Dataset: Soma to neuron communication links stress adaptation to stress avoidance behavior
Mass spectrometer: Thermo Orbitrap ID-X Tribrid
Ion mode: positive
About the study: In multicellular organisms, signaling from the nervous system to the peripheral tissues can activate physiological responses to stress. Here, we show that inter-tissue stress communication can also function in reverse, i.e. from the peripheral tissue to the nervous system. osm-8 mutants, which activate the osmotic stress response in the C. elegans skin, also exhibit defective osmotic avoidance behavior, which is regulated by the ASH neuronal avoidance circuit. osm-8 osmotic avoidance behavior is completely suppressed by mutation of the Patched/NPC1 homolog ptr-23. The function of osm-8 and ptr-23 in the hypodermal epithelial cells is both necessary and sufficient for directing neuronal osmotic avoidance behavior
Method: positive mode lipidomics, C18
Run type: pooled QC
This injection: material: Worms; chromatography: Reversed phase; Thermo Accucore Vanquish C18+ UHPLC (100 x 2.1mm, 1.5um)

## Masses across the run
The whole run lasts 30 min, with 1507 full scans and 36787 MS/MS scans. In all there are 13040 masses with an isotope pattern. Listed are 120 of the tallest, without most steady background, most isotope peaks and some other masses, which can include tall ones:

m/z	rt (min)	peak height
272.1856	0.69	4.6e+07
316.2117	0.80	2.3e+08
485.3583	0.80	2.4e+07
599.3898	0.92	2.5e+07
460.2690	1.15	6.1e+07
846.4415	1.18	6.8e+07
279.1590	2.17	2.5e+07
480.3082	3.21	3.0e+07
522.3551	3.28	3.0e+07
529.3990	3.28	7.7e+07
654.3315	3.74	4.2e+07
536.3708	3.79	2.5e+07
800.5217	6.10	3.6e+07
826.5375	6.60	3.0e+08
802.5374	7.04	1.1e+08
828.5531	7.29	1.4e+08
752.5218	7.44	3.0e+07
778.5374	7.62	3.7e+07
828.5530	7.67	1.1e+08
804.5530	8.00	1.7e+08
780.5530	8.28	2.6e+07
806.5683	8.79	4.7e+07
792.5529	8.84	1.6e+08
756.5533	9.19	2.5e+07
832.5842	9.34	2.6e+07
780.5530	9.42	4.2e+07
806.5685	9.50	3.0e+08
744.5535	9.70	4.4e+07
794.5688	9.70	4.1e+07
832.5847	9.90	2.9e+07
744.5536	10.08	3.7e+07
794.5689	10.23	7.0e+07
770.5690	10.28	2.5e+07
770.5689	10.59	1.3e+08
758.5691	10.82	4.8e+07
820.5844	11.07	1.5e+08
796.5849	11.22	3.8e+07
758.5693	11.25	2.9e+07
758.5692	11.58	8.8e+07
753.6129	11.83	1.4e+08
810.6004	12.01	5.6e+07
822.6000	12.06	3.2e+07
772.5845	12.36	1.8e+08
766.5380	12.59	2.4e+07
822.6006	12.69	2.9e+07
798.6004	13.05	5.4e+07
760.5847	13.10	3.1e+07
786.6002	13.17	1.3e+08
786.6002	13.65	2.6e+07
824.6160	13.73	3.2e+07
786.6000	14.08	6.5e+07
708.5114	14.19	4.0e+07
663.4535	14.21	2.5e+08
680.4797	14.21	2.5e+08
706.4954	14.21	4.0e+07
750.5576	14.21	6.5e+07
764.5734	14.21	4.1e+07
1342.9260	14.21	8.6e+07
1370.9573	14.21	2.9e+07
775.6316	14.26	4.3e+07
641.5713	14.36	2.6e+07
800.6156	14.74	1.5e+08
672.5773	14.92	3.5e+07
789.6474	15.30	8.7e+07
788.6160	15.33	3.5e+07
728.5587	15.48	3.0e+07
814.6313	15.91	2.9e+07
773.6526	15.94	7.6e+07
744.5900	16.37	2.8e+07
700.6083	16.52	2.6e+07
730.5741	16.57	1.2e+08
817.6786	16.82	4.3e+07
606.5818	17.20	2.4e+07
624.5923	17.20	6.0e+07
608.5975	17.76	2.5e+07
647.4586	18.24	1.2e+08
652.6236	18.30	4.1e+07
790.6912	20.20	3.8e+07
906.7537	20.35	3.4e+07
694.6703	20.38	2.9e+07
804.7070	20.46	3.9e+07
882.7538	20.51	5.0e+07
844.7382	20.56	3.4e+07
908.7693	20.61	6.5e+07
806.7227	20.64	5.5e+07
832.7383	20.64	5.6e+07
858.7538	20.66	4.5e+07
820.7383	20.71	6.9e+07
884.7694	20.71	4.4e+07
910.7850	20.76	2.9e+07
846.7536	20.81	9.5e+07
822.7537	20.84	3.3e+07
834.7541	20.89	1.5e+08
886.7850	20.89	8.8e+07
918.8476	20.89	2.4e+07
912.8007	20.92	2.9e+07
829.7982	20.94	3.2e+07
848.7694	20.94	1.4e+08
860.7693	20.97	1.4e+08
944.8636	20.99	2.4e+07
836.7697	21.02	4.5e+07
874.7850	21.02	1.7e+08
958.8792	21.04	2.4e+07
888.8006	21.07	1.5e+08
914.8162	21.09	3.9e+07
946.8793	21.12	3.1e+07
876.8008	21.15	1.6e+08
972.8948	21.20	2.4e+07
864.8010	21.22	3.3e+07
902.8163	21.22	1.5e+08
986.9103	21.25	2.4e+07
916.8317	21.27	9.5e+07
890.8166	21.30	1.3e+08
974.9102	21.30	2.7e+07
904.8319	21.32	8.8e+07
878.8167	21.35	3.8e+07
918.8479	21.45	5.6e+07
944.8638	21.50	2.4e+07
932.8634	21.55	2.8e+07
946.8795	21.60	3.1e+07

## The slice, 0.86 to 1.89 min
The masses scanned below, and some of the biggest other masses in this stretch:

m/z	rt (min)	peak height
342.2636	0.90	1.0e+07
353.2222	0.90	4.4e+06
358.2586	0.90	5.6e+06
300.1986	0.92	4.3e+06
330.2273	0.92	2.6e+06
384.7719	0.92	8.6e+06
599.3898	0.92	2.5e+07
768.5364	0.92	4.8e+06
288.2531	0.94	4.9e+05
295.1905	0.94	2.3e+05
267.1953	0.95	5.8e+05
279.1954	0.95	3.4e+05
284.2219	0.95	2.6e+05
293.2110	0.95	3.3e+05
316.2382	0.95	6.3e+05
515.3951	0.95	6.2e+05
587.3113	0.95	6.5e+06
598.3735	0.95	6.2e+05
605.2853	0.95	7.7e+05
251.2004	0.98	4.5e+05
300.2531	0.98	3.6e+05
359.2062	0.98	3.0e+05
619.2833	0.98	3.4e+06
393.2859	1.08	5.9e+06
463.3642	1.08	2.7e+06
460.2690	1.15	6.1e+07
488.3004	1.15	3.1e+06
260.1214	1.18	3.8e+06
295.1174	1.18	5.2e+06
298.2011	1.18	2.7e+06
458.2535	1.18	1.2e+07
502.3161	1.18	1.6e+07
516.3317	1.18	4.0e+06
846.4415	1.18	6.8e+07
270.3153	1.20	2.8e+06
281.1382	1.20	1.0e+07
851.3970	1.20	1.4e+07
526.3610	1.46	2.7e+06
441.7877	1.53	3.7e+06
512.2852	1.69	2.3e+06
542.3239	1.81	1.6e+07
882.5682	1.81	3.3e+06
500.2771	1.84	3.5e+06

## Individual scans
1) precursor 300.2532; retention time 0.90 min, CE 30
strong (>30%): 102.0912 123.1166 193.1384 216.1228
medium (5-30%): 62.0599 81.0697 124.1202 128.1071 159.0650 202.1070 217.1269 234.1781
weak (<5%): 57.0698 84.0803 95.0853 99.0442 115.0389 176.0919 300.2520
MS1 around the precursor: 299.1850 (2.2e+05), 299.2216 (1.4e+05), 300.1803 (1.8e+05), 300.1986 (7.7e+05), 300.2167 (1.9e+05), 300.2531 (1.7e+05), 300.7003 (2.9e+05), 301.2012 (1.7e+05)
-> By mass alone: 128.1071 C7H14NO+, 123.1166 C9H15+, 102.0912 C5H12NO+, 81.0697 C6H9+, 62.0599 C2H8NO+. The spectrum may be mixed.

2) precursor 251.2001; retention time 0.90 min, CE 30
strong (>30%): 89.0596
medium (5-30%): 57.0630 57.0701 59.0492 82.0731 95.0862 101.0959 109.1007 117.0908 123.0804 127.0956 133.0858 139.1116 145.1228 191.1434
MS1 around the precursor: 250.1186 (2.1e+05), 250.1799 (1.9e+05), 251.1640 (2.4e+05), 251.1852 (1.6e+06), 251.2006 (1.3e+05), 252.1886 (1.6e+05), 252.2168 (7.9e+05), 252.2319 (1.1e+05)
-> By mass alone: 139.1116 C9H15O+, 123.0804 C8H11O+, 117.0908 C6H13O2+, 109.1007 C8H13+, 101.0959 C6H13O+, 89.0596 C4H9O2+, 59.0492 C3H7O+, 57.0701 C4H9+. The spectrum may be mixed.

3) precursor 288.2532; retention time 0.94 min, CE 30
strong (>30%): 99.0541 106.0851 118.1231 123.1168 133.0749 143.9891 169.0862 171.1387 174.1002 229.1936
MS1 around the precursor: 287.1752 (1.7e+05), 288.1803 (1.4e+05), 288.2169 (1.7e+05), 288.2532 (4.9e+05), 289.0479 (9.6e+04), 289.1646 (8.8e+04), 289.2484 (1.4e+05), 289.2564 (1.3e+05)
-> Best ion formula, uncertain: C16H34NO3+. Much of the strong signal is not assigned to this ion.

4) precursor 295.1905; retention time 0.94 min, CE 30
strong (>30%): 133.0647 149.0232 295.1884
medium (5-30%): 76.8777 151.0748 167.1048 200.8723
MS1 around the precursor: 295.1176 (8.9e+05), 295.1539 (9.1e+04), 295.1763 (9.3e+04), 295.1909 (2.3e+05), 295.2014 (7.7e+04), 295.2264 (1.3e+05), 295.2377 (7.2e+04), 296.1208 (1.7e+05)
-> Unassigned. The spectrum may be mixed.

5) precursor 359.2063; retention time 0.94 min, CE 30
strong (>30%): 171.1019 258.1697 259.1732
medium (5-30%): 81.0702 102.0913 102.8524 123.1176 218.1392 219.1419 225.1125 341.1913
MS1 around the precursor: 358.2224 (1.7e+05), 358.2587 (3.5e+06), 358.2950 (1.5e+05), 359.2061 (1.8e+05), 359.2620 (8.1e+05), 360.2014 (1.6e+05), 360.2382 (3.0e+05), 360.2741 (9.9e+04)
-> Best ion formula, uncertain: C18H31O7+. This ion alone may not settle the call. The spectrum may be mixed.

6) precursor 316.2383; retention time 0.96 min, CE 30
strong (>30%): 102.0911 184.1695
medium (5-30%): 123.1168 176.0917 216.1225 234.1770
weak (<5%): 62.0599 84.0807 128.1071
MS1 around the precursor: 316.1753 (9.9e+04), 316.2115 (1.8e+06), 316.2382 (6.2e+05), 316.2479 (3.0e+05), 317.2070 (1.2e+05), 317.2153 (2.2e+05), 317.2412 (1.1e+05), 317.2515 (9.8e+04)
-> Tentative formulas, best first: C19H30N3O+, score 0.86. If right, neutral C19H29N3O, [M+H]+. Under C19H30N3O+: fragment formulas: 184.1695 C11H22NO+, 123.1168 C9H15+, 102.0911 C5H12NO+, 84.0807 C5H10N+. The spectrum may be mixed.

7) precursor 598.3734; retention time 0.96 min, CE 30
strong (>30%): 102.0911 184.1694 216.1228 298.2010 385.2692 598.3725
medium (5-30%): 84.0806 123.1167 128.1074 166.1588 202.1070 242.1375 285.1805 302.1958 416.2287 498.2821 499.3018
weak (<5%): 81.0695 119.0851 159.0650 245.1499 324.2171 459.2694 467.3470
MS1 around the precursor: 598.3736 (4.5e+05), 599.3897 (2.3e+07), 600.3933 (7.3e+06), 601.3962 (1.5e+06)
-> By mass alone: 166.1588 C11H20N+, 123.1167 C9H15+, 102.0911 C5H12NO+, 84.0806 C5H10N+.

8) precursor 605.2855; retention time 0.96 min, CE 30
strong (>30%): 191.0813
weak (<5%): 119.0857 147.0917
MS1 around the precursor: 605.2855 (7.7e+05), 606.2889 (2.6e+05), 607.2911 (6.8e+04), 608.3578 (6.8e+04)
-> Formula only (level 4): ion C23H46FN4O11S+; adduct uncertain.

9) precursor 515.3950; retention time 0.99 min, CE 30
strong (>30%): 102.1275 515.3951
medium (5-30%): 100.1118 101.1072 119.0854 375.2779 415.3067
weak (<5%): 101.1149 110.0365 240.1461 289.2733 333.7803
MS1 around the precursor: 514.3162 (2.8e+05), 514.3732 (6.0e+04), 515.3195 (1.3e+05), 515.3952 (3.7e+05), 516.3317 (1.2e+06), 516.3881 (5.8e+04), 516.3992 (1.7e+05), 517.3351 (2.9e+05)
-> Tentative formulas, best first: C30H51N4O3+, score 0.64. If right, neutral C30H50N4O3, [M+H]+. Under C30H51N4O3+: assigned product ions: 415.3067 C24H39N4O2+, 119.0854 C9H11+, 102.1275 C6H16N+, 101.1072 C5H13N2+, 100.1118 C6H14N+.

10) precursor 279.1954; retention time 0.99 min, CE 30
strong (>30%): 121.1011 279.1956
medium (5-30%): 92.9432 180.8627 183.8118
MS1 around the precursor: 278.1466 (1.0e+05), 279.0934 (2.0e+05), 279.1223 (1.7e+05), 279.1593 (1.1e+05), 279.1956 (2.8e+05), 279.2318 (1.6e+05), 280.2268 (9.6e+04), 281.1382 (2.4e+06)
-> Best ion formula, uncertain: C17H27O3+. A better scan would help confirm this. The spectrum may be mixed.

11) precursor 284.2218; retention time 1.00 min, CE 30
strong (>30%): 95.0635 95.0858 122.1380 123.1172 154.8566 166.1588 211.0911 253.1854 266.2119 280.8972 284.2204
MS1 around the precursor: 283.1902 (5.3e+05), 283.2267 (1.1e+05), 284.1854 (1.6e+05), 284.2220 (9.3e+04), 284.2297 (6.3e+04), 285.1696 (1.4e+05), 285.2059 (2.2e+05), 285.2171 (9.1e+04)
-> Best ion formula, uncertain: C16H30NO3+. The spectrum may be mixed.

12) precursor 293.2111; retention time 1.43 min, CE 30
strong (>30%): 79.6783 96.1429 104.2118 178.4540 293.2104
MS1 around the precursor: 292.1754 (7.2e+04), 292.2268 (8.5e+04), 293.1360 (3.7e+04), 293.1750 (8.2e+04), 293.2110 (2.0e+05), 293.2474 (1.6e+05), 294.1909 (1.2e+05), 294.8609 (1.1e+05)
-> Best ion formula, uncertain: C18H29O3+. A better scan would help confirm this. Much of the strong signal is not assigned to this ion. The spectrum may be mixed.

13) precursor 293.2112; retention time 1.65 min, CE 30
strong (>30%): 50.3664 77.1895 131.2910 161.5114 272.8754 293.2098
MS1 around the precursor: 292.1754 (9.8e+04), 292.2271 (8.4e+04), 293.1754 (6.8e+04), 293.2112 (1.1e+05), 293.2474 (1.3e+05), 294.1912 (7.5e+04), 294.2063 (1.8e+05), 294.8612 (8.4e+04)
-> Best ion formula, uncertain: C18H29O3+. A better scan would help confirm this. Much of the strong signal is not assigned to this ion. The spectrum may be mixed.

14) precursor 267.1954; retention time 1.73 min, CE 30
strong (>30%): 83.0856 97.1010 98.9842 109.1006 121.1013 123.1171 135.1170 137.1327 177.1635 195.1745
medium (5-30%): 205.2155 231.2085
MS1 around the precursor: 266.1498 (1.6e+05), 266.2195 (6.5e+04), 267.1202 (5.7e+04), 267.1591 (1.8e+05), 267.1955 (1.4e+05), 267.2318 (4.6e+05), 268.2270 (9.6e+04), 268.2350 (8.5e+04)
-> The ion is C16H27O3+. Estimated probability 0.99.
Peaks: 195.1745 C13H23O+ loss of C3H4O2 | 177.1635 C13H21+ loss of C3H6O3 | 137.1327 C10H17+ loss of C6H10O3 | 135.1170 C10H15+ loss of C6H12O3 | 123.1171 C9H15+ loss of C7H12O3 | 121.1013 C9H13+ loss of C7H14O3 | 109.1006 C8H13+ loss of C8H14O3 | 97.1010 C7H13+ loss of C9H14O3 | 83.0856 C6H11+ loss of C10H16O3

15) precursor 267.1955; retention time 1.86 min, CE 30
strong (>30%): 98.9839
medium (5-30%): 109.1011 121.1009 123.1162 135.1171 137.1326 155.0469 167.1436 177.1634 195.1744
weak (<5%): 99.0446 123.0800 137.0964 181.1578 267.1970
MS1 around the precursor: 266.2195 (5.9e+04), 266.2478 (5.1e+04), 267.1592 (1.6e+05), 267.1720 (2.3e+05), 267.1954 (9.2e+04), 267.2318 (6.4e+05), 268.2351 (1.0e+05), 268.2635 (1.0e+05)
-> The ion is C16H27O3+. A better scan would help confirm this. Much of the strong signal is not assigned to this ion. The spectrum may be mixed.

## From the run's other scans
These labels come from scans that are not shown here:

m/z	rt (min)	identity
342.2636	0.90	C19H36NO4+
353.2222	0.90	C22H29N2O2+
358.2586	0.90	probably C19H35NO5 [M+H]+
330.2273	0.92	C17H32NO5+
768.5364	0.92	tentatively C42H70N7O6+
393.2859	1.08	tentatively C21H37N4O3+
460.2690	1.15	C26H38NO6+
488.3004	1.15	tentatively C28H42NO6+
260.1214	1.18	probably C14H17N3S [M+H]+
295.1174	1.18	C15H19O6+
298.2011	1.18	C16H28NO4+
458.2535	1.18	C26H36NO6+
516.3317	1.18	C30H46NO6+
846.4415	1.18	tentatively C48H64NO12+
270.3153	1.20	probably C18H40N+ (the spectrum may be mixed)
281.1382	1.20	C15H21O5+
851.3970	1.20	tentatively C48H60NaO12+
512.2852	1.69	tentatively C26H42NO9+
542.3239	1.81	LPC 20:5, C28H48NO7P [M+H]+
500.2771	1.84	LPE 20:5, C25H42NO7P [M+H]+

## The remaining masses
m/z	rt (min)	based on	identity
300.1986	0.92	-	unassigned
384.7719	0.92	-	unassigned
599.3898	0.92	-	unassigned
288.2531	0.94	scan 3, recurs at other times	tentatively C16H34NO3+ (the spectrum may be mixed) (perhaps background, or a peak's tail)
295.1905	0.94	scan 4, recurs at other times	unassigned (perhaps background, or a peak's tail)
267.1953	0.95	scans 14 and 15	C16H27O3+
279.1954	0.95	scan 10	tentatively C17H27O3+ (the spectrum may be mixed)
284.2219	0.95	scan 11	tentatively C16H30NO3+ (the spectrum may be mixed)
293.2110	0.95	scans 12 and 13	tentatively C18H29O3+ (the spectrum may be mixed)
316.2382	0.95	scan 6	unassigned
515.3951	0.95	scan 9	unassigned
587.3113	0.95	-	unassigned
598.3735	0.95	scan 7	unassigned
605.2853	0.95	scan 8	C23H46FN4O11S+
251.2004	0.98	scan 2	unassigned
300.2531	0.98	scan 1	unassigned
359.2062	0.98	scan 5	tentatively C18H31O7+ (the spectrum may be mixed)
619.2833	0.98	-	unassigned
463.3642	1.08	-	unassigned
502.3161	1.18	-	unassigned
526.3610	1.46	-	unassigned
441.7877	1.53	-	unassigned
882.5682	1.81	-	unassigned